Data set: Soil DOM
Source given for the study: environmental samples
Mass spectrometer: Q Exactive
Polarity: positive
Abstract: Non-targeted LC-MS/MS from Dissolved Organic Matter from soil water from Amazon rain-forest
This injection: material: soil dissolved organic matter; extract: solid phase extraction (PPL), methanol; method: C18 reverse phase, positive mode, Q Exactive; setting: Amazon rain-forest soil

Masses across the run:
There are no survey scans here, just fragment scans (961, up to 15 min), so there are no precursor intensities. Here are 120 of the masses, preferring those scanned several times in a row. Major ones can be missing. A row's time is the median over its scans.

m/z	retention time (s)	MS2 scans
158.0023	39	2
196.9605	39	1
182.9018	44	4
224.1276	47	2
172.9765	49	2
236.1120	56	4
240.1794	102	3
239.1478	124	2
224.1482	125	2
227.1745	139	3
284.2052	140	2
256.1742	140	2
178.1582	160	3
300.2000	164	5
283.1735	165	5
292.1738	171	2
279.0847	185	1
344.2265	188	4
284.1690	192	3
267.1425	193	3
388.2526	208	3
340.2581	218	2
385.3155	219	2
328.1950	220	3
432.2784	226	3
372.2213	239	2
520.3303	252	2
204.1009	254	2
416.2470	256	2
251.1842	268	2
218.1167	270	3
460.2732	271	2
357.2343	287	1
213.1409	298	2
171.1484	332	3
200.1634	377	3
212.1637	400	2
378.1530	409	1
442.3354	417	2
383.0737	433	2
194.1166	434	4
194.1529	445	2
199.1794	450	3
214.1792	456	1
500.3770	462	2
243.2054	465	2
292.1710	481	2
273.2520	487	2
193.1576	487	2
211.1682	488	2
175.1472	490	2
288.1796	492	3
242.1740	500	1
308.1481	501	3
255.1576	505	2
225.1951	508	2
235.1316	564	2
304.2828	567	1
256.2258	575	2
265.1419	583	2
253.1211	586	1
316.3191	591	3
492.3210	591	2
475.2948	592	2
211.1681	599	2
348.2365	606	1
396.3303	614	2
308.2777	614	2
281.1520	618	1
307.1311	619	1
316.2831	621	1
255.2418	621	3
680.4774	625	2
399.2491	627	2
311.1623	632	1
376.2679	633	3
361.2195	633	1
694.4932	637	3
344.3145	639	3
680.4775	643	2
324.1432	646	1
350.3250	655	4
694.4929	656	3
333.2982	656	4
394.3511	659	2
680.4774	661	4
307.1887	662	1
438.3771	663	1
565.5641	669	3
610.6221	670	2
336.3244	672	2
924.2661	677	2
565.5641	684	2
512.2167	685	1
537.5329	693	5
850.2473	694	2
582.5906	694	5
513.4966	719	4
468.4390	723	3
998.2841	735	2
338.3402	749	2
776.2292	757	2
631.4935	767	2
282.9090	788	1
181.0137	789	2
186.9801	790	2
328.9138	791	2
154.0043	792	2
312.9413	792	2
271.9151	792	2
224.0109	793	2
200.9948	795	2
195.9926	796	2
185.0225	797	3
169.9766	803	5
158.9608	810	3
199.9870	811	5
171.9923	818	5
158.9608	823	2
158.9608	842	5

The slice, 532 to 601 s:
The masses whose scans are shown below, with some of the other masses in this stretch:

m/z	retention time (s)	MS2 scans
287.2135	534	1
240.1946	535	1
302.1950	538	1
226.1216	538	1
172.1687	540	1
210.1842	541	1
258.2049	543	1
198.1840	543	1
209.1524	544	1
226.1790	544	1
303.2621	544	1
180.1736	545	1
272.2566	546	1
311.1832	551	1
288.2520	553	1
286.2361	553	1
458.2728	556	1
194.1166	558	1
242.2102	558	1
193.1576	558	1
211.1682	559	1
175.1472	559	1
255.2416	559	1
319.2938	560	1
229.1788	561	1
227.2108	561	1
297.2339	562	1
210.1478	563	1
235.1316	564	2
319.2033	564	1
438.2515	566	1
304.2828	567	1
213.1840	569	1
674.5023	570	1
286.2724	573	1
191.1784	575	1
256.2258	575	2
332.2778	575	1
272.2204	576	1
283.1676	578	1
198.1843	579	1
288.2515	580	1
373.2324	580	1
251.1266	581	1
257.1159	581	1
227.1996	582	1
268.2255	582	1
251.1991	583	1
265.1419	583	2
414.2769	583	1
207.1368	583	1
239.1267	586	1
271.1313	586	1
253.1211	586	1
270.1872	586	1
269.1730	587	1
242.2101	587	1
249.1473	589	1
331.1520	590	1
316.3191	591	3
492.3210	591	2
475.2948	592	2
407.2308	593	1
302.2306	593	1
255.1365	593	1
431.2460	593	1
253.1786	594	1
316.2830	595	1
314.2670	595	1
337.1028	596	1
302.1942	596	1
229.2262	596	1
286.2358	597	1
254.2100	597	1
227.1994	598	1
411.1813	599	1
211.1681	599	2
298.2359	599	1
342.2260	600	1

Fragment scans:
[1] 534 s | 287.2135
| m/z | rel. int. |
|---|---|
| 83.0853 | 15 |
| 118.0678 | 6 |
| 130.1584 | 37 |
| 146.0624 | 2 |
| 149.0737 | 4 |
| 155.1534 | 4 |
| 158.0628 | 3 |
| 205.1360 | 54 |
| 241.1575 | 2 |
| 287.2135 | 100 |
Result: Tentative formulas, best first: C15H31N2OS+, score 0.82. If right, neutral C15H30N2OS, [M+H]+. If C15H31N2OS+: assigned ions: 205.1360 C9H21N2OS+, 158.0628 C7H12NOS+, 155.1534 C9H19N2+, 149.0737 C5H13N2OS+, 130.1584 C8H20N+, 118.0678 C5H12NS+, 83.0853 C6H11+.

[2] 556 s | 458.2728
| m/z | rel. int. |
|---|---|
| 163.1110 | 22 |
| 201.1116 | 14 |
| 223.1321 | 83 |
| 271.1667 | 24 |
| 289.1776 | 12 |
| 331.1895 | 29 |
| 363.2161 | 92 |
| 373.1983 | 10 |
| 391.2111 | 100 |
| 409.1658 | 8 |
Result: Ion C23H40NO8+, likely [M+NH4]+ of C23H36O8; structure open.
Fragment ions: m/z 391.2111 C22H31O6+; m/z 373.1983 C22H29O5+; m/z 363.2161 C21H31O5+; m/z 331.1895 C20H27O4+; m/z 223.1321 C13H19O3+; m/z 201.1116 C10H17O4+; m/z 163.1110 C11H15O+

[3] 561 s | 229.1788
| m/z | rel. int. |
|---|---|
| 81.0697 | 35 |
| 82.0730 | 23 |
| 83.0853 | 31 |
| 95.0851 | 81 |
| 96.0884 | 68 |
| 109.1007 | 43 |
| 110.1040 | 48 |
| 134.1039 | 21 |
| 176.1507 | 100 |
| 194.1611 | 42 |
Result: Ion C13H25O3+, likely [M+H]+ of C13H24O3; structure open. Some main peaks are unassigned, so the spectrum may be mixed.

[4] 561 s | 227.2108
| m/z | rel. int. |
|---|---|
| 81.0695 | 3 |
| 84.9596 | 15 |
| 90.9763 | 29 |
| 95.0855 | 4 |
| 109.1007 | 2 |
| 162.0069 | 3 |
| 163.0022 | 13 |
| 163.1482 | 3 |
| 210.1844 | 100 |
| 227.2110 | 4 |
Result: Best ion formula, uncertain: C13H27N2O+.
Fragment ions: m/z 227.2110 precursor; m/z 210.1844 C13H24NO+ loss of NH3

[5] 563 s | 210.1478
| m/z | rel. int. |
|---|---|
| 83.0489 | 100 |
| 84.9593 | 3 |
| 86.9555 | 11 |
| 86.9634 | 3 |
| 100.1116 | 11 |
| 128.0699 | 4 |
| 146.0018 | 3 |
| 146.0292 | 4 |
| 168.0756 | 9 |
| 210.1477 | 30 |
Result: Composition C12H20NO2+; not identified further.
Fragment ions: m/z 210.1477 precursor; m/z 128.0699 C6H10NO2+ loss of C6H10; m/z 100.1116 C6H14N+; m/z 83.0489 C5H7O+

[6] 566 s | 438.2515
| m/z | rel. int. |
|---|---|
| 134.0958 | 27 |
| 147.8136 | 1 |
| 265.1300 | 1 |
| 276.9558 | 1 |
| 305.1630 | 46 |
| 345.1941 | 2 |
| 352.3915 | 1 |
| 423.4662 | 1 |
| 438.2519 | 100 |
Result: Ion C29H32N3O+, likely [M+H]+ of C29H31N3O; structure open.
Fragment ions: m/z 438.2519 precursor; m/z 345.1941 C23H25N2O+ loss of C6H7N; m/z 305.1630 C20H21N2O+; m/z 134.0958 C9H12N+

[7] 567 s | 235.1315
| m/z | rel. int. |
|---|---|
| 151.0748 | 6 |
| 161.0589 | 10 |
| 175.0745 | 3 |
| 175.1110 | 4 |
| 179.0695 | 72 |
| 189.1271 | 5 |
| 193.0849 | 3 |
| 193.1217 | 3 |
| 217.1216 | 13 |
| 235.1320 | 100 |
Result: Composition C14H19O3+; not identified further.
Fragment ions: m/z 235.1320 precursor; m/z 217.1216 C14H17O2+ loss of H2O; m/z 193.0849 C11H13O3+ loss of C3H6; m/z 189.1271 C13H17O+ loss of CH2O2; m/z 179.0695 C10H11O3+ loss of C4H8; m/z 175.1110 C12H15O+ loss of C2H4O2; m/z 175.0745 C11H11O2+ loss of C3H8O; m/z 161.0589 C10H9O2+ loss of C4H10O; m/z 151.0748 C9H11O2+ loss of C5H8O

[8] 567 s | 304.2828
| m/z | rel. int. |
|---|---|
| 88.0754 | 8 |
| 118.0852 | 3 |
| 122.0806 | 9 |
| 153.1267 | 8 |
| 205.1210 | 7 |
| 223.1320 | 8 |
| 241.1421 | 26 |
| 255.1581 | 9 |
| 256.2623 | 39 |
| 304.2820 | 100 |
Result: Composition C17H38NO3+; not identified further.
Fragment ions: m/z 304.2820 precursor; m/z 256.2623 C16H34NO+ loss of CH4O2; m/z 153.1267 C10H17O+; m/z 122.0806 C4H12NO3+; m/z 118.0852 C5H12NO2+; m/z 88.0754 C4H10NO+
Structure candidates for C17H37NO3 [M+H]+, most likely first: N,N-bis(2-hydroxyethyl)tridecan-1-amine oxide, CCCCCCCCCCCCC[N+]([O-])(CCO)CCO: 39%; not listed: 61%

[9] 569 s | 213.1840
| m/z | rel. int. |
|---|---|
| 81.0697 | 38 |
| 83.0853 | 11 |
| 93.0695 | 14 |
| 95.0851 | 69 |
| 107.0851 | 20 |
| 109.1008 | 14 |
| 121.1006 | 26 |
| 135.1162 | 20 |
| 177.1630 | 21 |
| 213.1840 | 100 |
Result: Ion C13H25O2+, likely [M+H]+ of C13H24O2; structure open.
Fragment ions: m/z 213.1840 precursor; m/z 177.1630 C13H21+ loss of 2 H2O; m/z 135.1162 C10H15+; m/z 109.1008 C8H13+; m/z 107.0851 C8H11+; m/z 95.0851 C7H11+; m/z 93.0695 C7H9+; m/z 83.0853 C6H11+; m/z 81.0697 C6H9+

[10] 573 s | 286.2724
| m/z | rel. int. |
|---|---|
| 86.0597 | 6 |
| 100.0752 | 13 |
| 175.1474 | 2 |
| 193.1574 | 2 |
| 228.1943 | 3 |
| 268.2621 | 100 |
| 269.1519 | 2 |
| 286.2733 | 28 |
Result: Ion C17H36NO2+, likely [M+H]+ of C17H35NO2; structure open.
Fragment ions: m/z 286.2733 precursor; m/z 268.2621 C17H34NO+ loss of H2O; m/z 100.0752 C5H10NO+; m/z 86.0597 C4H8NO+

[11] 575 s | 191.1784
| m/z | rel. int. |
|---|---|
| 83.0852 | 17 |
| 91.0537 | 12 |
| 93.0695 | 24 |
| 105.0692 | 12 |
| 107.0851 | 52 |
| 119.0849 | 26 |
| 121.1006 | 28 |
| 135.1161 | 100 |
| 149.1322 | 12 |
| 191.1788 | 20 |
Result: Composition C14H23+; not identified further. May be an in-source fragment.
Fragment ions: m/z 191.1788 precursor; m/z 149.1322 C11H17+ loss of C3H6; m/z 135.1161 C10H15+ loss of C4H8; m/z 121.1006 C9H13+ loss of C5H10; m/z 119.0849 C9H11+ loss of C5H12; m/z 107.0851 C8H11+ loss of C6H12; m/z 105.0692 C8H9+ loss of C6H14; m/z 93.0695 C7H9+ loss of C7H14; m/z 91.0537 C7H7+; m/z 83.0852 C6H11+

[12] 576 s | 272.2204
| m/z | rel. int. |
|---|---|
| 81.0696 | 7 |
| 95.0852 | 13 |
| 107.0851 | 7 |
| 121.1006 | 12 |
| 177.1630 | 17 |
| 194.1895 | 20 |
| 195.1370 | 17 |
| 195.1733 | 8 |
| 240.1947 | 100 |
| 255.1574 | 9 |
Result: Composition C15H30NO3+; not identified further.
Fragment ions: m/z 240.1947 C14H26NO2+ loss of CH4O; m/z 195.1733 C13H23O+ loss of C2H7NO2; m/z 195.1370 C12H19O2+; m/z 194.1895 C13H24N+ loss of C2H6O3; m/z 177.1630 C13H21+; m/z 121.1006 C9H13+; m/z 107.0851 C8H11+; m/z 95.0852 C7H11+; m/z 81.0696 C6H9+

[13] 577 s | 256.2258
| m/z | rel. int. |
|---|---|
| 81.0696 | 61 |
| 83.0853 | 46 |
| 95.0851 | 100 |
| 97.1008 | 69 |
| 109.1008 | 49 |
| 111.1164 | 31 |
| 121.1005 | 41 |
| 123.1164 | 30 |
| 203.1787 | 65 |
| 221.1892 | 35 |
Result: Composition C15H30NO2+; not identified further.
Fragment ions: m/z 221.1892 C15H25O+ loss of H2O + NH3; m/z 203.1787 C15H23+ loss of 2 H2O + NH3; m/z 123.1164 C9H15+; m/z 121.1005 C9H13+; m/z 111.1164 C8H15+; m/z 109.1008 C8H13+; m/z 97.1008 C7H13+; m/z 95.0851 C7H11+; m/z 83.0853 C6H11+; m/z 81.0696 C6H9+

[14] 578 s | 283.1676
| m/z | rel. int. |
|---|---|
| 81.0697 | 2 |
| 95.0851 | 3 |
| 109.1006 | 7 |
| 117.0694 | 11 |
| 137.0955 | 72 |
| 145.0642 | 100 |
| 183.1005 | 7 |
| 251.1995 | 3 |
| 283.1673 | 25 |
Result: Ion C19H23O2+, likely [M+H]+ of C19H22O2; structure open.
Fragment ions: m/z 283.1673 precursor; m/z 145.0642 C10H9O+; m/z 137.0955 C9H13O+; m/z 117.0694 C9H9+; m/z 109.1006 C8H13+

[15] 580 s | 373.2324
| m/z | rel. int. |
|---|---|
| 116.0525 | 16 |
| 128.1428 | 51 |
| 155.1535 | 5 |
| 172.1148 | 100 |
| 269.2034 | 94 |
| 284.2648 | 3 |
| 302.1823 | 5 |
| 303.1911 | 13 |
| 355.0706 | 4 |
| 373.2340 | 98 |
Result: By mass alone: 155.1535 C9H19N2+, 128.1428 C8H18N+. Tentative formulas, best first: C19H37N2OS2+, score 0.27.

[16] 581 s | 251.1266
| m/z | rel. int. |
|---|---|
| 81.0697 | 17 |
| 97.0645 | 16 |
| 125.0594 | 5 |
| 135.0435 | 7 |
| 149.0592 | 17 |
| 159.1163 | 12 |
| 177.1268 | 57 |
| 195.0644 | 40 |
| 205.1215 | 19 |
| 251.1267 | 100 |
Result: Ion C14H19O4+, likely [M+H]+ of C14H18O4; structure open.
Fragment ions: m/z 251.1267 precursor; m/z 205.1215 C13H17O2+ loss of CH2O2; m/z 195.0644 C10H11O4+ loss of C4H8; m/z 177.1268 C12H17O+ loss of C2H2O3; m/z 159.1163 C12H15+ loss of C2H4O4; m/z 149.0592 C9H9O2+; m/z 135.0435 C8H7O2+; m/z 125.0594 C7H9O2+; m/z 97.0645 C6H9O+; m/z 81.0697 C6H9+
Structure candidates for C14H18O4 [M+H]+, most likely first: CC1=C(C)C2(C)OC1(C)C1(C)C(=O)OC(=O)C21C: 9%; 3,6-ditert-butylfuro[3,2-b]furan-2,5-dione, CC(C)(C)C1=C2OC(=O)C(C(C)(C)C)=C2OC1=O: 5%; C=CC1(C)COC(=O)C12OC(C(C)CC)=CC2=O: 3%; not listed: 83%

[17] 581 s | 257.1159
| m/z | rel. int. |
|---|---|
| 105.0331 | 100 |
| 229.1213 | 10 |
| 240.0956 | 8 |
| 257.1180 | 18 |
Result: Composition C16H17O3+; not identified further.
Fragment ions: m/z 257.1180 precursor; m/z 229.1213 C15H17O2+ loss of CO; m/z 105.0331 C7H5O+

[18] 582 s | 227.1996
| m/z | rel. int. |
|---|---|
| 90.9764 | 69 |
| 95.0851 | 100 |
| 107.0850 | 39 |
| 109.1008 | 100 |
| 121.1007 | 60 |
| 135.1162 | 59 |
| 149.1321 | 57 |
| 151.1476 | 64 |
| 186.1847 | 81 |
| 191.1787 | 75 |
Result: Ion C14H27O2+, likely [M+H]+ of C14H26O2; structure open.
Fragment ions: m/z 191.1787 C14H23+ loss of 2 H2O; m/z 151.1476 C11H19+ loss of C3H8O2; m/z 149.1321 C11H17+; m/z 121.1007 C9H13+; m/z 109.1008 C8H13+; m/z 107.0850 C8H11+; m/z 95.0851 C7H11+

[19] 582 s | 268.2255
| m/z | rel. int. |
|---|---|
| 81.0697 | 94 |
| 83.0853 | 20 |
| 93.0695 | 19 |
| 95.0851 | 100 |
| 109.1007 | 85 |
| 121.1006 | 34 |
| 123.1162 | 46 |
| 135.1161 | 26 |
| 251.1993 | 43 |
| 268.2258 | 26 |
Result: Composition C16H30NO2+; not identified further.
Fragment ions: m/z 268.2258 precursor; m/z 251.1993 C16H27O2+ loss of NH3; m/z 135.1161 C10H15+; m/z 123.1162 C9H15+; m/z 121.1006 C9H13+; m/z 109.1007 C8H13+; m/z 95.0851 C7H11+; m/z 93.0695 C7H9+; m/z 83.0853 C6H11+; m/z 81.0697 C6H9+

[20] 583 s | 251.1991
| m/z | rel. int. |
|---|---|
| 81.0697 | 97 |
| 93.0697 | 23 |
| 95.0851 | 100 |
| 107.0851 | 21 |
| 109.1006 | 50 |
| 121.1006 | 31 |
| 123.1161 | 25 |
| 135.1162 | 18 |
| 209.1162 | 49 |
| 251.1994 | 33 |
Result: Composition C16H27O2+; not identified further.
Fragment ions: m/z 251.1994 precursor; m/z 135.1162 C10H15+; m/z 123.1161 C9H15+; m/z 121.1006 C9H13+; m/z 109.1006 C8H13+; m/z 107.0851 C8H11+; m/z 95.0851 C7H11+; m/z 93.0697 C7H9+; m/z 81.0697 C6H9+

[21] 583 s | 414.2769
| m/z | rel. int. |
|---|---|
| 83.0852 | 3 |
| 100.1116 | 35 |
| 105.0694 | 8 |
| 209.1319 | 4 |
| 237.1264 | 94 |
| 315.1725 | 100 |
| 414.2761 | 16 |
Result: Ion C29H36NO+, likely [M+H]+ of C29H35NO; structure open.
Fragment ions: m/z 414.2761 precursor; m/z 315.1725 C23H23O+ loss of C6H13N; m/z 237.1264 C17H17O+; m/z 105.0694 C8H9+; m/z 100.1116 C6H14N+

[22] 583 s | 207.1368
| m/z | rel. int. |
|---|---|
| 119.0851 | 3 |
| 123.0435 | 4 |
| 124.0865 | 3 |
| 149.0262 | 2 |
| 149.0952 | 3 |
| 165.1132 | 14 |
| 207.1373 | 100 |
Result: Ion C13H19O2+, likely [M+H]+ of C13H18O2; structure open.

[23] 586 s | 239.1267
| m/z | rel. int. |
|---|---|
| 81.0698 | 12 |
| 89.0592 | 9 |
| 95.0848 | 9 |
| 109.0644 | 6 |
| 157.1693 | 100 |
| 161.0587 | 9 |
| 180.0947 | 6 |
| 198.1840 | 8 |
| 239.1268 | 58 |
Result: Composition C13H19O4+; not identified further. This scan alone may not settle the call.

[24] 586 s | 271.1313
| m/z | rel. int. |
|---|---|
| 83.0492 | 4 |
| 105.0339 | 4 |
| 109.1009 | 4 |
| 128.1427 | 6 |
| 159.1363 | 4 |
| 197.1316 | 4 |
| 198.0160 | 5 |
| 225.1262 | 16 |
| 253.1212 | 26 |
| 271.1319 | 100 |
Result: Composition C17H19O3+; not identified further.
Fragment ions: m/z 271.1319 precursor; m/z 253.1212 C17H17O2+ loss of H2O; m/z 225.1262 C16H17O+ loss of CH2O2; m/z 197.1316 C15H17+ loss of C2H2O3; m/z 109.1009 C8H13+; m/z 105.0339 C7H5O+; m/z 83.0492 C5H7O+

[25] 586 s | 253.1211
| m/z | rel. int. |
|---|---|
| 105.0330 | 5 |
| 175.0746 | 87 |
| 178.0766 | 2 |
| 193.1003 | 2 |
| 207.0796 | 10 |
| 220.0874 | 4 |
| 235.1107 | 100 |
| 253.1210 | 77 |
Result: Composition C17H17O2+; not identified further.
Fragment ions: m/z 253.1210 precursor; m/z 235.1107 C17H15O+ loss of H2O; m/z 207.0796 C15H11O+ loss of C2H6O; m/z 175.0746 C11H11O2+ loss of C6H6; m/z 105.0330 C7H5O+

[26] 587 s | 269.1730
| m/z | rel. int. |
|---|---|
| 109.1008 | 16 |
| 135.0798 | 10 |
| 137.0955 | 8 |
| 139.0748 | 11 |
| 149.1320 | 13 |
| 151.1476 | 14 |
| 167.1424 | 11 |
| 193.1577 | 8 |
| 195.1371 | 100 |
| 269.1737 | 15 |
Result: Composition C15H25O4+; not identified further.
Fragment ions: m/z 269.1737 precursor; m/z 195.1371 C12H19O2+ loss of C3H6O2; m/z 193.1577 C13H21O+ loss of C2H4O3; m/z 167.1424 C11H19O+; m/z 151.1476 C11H19+; m/z 149.1320 C11H17+; m/z 139.0748 C8H11O2+; m/z 137.0955 C9H13O+; m/z 135.0798 C9H11O+; m/z 109.1008 C8H13+

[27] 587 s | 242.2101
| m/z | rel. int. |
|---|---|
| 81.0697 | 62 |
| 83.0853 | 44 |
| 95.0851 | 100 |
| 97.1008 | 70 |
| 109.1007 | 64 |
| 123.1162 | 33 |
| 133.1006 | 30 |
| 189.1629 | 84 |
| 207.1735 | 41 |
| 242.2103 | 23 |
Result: Composition C14H28NO2+; not identified further.
Fragment ions: m/z 242.2103 precursor; m/z 207.1735 C14H23O+ loss of H2O + NH3; m/z 189.1629 C14H21+ loss of 2 H2O + NH3; m/z 133.1006 C10H13+; m/z 123.1162 C9H15+; m/z 109.1007 C8H13+; m/z 97.1008 C7H13+; m/z 95.0851 C7H11+; m/z 83.0853 C6H11+; m/z 81.0697 C6H9+

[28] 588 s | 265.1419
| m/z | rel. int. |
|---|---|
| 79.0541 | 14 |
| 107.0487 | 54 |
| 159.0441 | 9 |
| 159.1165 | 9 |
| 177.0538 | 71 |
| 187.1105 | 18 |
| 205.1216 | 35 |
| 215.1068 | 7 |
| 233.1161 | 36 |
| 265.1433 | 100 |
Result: Composition C15H21O4+; not identified further.
Fragment ions: m/z 265.1433 precursor; m/z 233.1161 C14H17O3+ loss of CH4O; m/z 215.1068 C14H15O2+; m/z 205.1216 C13H17O2+ loss of C2H4O2; m/z 187.1105 C13H15O+ loss of C2H6O3; m/z 177.0538 C10H9O3+ loss of C5H12O; m/z 159.1165 C12H15+; m/z 107.0487 C7H7O+; m/z 79.0541 C6H7+

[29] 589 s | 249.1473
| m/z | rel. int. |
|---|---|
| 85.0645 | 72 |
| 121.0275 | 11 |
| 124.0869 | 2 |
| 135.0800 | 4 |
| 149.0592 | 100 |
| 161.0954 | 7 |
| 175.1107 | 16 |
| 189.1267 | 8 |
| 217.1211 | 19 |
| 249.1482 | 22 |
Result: Composition C15H21O3+; not identified further.
Fragment ions: m/z 249.1482 precursor; m/z 217.1211 C14H17O2+ loss of CH4O; m/z 189.1267 C13H17O+ loss of C2H4O2; m/z 175.1107 C12H15O+ loss of C3H6O2; m/z 161.0954 C11H13O+ loss of C4H8O2; m/z 149.0592 C9H9O2+; m/z 121.0275 C7H5O2+; m/z 85.0645 C5H9O+

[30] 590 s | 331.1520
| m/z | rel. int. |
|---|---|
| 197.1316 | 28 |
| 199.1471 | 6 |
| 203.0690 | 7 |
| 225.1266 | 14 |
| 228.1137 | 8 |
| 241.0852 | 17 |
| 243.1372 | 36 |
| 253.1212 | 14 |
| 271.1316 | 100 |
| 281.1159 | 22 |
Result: Composition C19H23O5+; not identified further.
Fragment ions: m/z 281.1159 C18H17O3+; m/z 271.1316 C17H19O3+ loss of C2H4O2; m/z 253.1212 C17H17O2+ loss of C2H6O3; m/z 243.1372 C16H19O2+ loss of C3H4O3; m/z 241.0852 C15H13O3+ loss of C4H10O2; m/z 225.1266 C16H17O+; m/z 203.0690 C12H11O3+; m/z 199.1471 C15H19+; m/z 197.1316 C15H17+

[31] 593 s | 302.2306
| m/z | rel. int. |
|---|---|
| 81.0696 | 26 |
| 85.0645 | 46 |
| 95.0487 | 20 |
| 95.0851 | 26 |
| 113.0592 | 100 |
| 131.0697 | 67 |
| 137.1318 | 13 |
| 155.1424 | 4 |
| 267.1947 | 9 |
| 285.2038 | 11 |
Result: Ion C16H32NO4+, likely [M+NH4]+ of C16H28O4; structure open.
Fragment ions: m/z 267.1947 C16H27O3+ loss of H2O + NH3; m/z 137.1318 C10H17+; m/z 131.0697 C6H11O3+; m/z 113.0592 C6H9O2+; m/z 95.0851 C7H11+; m/z 95.0487 C6H7O+; m/z 85.0645 C5H9O+; m/z 81.0696 C6H9+

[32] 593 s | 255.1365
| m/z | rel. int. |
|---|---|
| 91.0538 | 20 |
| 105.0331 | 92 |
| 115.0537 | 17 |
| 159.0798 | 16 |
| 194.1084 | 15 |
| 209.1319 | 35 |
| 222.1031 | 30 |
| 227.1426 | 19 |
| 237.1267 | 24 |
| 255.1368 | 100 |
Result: Composition C17H19O2+; not identified further.
Fragment ions: m/z 255.1368 precursor; m/z 237.1267 C17H17O+ loss of H2O; m/z 227.1426 C16H19O+ loss of CO; m/z 222.1031 C16H14O+•; m/z 209.1319 C16H17+ loss of CH2O2; m/z 194.1084 C15H14+•; m/z 159.0798 C11H11O+ loss of C6H8O; m/z 115.0537 C9H7+; m/z 105.0331 C7H5O+; m/z 91.0538 C7H7+

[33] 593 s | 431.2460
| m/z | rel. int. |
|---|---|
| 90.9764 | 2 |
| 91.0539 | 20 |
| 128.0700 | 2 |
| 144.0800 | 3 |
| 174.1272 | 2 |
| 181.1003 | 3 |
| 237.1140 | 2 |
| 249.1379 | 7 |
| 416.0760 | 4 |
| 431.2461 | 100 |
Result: Composition C31H31N2+; not identified further.
Fragment ions: m/z 431.2461 precursor; m/z 249.1379 C17H17N2+; m/z 181.1003 C14H13+; m/z 174.1272 C12H16N+; m/z 144.0800 C10H10N+; m/z 91.0539 C7H7+

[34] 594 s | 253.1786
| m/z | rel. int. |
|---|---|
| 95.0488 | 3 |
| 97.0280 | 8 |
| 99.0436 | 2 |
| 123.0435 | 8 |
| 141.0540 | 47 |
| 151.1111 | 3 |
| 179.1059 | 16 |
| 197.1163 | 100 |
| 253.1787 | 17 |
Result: Ion C15H25O3+, likely [M+H]+ of C15H24O3; structure open.
Fragment ions: m/z 253.1787 precursor; m/z 197.1163 C11H17O3+ loss of C4H8; m/z 179.1059 C11H15O2+ loss of C4H10O; m/z 141.0540 C7H9O3+; m/z 123.0435 C7H7O2+; m/z 97.0280 C5H5O2+
Structure candidates for C15H24O3 [M+H]+, most likely first: 5,7-ditert-butyl-8-oxabicyclo[3.2.1]octane-3,6-dione, CC(C)(C)C1C(=O)C2(C(C)(C)C)CC(=O)CC1O2: 9%; CC(C)(C)CC(=O)C=CC=CC(=O)OC(C)(C)C (in silico): 4%; not listed: 87%

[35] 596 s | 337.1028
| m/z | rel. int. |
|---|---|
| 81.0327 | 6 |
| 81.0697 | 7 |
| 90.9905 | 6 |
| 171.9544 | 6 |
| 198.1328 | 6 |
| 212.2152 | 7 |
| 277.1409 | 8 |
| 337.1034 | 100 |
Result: Composition C18H18NaO5+; not identified further. This ion alone may not settle the call.

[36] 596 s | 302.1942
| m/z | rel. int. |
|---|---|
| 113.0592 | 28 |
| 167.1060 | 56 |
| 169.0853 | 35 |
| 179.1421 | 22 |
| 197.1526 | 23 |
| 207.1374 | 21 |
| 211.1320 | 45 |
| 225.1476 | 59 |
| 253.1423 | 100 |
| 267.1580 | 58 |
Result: Ion C15H28NO5+, likely [M+NH4]+ of C15H24O5; structure open.
Fragment ions: m/z 267.1580 C15H23O4+ loss of H2O + NH3; m/z 253.1423 C14H21O4+; m/z 225.1476 C13H21O3+ loss of C2H7NO2; m/z 211.1320 C12H19O3+ loss of C3H9NO2; m/z 207.1374 C13H19O2+; m/z 197.1526 C12H21O2+; m/z 179.1421 C12H19O+; m/z 169.0853 C9H13O3+; m/z 167.1060 C10H15O2+; m/z 113.0592 C6H9O2+

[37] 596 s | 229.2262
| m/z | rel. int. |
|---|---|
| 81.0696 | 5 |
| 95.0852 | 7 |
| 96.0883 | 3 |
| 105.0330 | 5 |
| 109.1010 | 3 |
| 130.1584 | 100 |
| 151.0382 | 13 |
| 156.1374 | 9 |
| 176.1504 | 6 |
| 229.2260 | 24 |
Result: Ion C13H29N2O+, likely [M+H]+ of C13H28N2O; structure open.
Fragment ions: m/z 229.2260 precursor; m/z 156.1374 C9H18NO+ loss of C4H11N; m/z 130.1584 C8H20N+ loss of C5H9NO; m/z 95.0852 C7H11+; m/z 81.0696 C6H9+
Structure candidates for C13H28N2O [M+H]+, most likely first: 1,1,3-tributylurea, CCCCNC(=O)N(CCCC)CCCC: 22%; not listed: 78%

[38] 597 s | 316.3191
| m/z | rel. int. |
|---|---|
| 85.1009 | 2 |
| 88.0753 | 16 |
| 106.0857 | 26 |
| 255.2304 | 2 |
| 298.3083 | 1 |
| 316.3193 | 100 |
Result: Composition C19H42NO2+; not identified further.
Fragment ions: m/z 316.3193 precursor; m/z 298.3083 C19H40NO+ loss of H2O; m/z 85.1009 C6H13+

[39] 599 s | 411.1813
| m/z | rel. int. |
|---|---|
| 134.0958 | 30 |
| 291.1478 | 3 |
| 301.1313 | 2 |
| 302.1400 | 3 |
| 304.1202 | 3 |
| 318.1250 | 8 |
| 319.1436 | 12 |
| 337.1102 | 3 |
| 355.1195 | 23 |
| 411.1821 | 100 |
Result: Neutral losses: C4H8 to 355.1195. Tentative formulas, best first: C24H28ClN2O2+, score 0.71. If right, neutral C24H27ClN2O2, [M+H]+. If C24H28ClN2O2+: peaks explained: 355.1195 C20H20ClN2O2+, 319.1436 C20H19N2O2+, 318.1250 C18H21ClNO2+, 291.1478 C19H19N2O+, 134.0958 C9H12N+.

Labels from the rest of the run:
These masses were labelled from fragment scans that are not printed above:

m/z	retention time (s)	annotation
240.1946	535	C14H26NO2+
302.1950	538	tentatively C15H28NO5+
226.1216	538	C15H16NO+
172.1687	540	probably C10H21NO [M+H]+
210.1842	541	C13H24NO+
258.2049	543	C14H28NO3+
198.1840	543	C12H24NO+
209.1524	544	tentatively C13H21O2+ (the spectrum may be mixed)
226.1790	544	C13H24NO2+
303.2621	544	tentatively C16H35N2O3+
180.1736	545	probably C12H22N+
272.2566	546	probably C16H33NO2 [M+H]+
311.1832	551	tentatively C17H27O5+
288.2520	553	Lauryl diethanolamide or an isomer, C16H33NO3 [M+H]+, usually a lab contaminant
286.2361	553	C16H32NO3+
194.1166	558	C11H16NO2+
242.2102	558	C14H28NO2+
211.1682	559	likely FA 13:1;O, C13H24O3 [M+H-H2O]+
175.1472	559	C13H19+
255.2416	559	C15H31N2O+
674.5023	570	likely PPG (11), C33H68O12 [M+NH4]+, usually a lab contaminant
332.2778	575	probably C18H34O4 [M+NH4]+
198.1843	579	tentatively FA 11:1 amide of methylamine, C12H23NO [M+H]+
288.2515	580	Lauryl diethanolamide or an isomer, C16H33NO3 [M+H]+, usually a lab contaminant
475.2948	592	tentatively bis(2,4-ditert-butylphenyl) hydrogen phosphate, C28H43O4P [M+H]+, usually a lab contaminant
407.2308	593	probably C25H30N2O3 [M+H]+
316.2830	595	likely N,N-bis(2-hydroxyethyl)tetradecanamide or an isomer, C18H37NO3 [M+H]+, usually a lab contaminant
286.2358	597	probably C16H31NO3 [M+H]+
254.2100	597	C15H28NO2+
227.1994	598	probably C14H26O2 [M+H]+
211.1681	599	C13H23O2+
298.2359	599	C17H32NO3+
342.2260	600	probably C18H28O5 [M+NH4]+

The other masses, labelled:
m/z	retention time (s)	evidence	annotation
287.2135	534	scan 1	unlabelled
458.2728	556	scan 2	probably C23H36O8 [M+NH4]+
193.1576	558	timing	probably [M+H-2H2O]+ of the molecule that gives 211.1682 (likely FA 13:1;O)
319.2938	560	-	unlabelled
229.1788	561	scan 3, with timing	probably [M+H]+ of the molecule that gives 211.1682 (likely FA 13:1;O)
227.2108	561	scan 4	tentatively C13H27N2O+
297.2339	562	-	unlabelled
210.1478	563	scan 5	C12H20NO2+
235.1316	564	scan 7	C14H19O3+
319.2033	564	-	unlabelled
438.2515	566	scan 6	probably C29H31N3O [M+H]+
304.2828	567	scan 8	C17H38NO3+
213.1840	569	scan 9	probably C13H24O2 [M+H]+
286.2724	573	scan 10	probably C17H35NO2 [M+H]+
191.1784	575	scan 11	C14H23+
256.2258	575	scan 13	C15H30NO2+
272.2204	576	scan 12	C15H30NO3+
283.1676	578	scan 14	probably C19H22O2 [M+H]+
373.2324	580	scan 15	unlabelled
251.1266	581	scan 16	probably C14H18O4 [M+H]+
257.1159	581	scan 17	C16H17O3+
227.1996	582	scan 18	probably C14H26O2 [M+H]+
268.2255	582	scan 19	C16H30NO2+
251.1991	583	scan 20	C16H27O2+
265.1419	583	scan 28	C15H21O4+
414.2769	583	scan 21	probably C29H35NO [M+H]+
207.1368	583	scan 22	probably C13H18O2 [M+H]+
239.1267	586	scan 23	probably C13H19O4+
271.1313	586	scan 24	C17H19O3+
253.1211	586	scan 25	C17H17O2+
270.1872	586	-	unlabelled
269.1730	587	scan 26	C15H25O4+
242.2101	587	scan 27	C14H28NO2+
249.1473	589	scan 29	C15H21O3+
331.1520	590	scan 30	C19H23O5+
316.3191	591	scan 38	C19H42NO2+
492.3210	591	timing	probably [M+NH4]+ of the molecule that gives 475.2948 (C28H43O4P), usually a lab contaminant
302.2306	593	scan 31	probably C16H28O4 [M+NH4]+
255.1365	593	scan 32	C17H19O2+
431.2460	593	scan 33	C31H31N2+
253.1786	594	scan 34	probably C15H24O3 [M+H]+
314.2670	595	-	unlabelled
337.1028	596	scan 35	probably C18H18NaO5+
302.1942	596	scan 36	probably C15H24O5 [M+NH4]+
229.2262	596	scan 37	probably C13H28N2O [M+H]+
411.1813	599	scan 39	unlabelled

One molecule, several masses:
- At 559 s, 3 masses probably come from one molecule, likely FA 13:1;O (C13H24O3): 211.1682 [M+H-H2O]+, 229.1788 [M+H]+ and 193.1576 [M+H-2H2O]+.
- At 592 s, 2 masses probably come from one molecule, tentatively bis(2,4-ditert-butylphenyl) hydrogen phosphate (C28H43O4P), usually a lab contaminant: 475.2948 [M+H]+ and 492.3210 [M+NH4]+.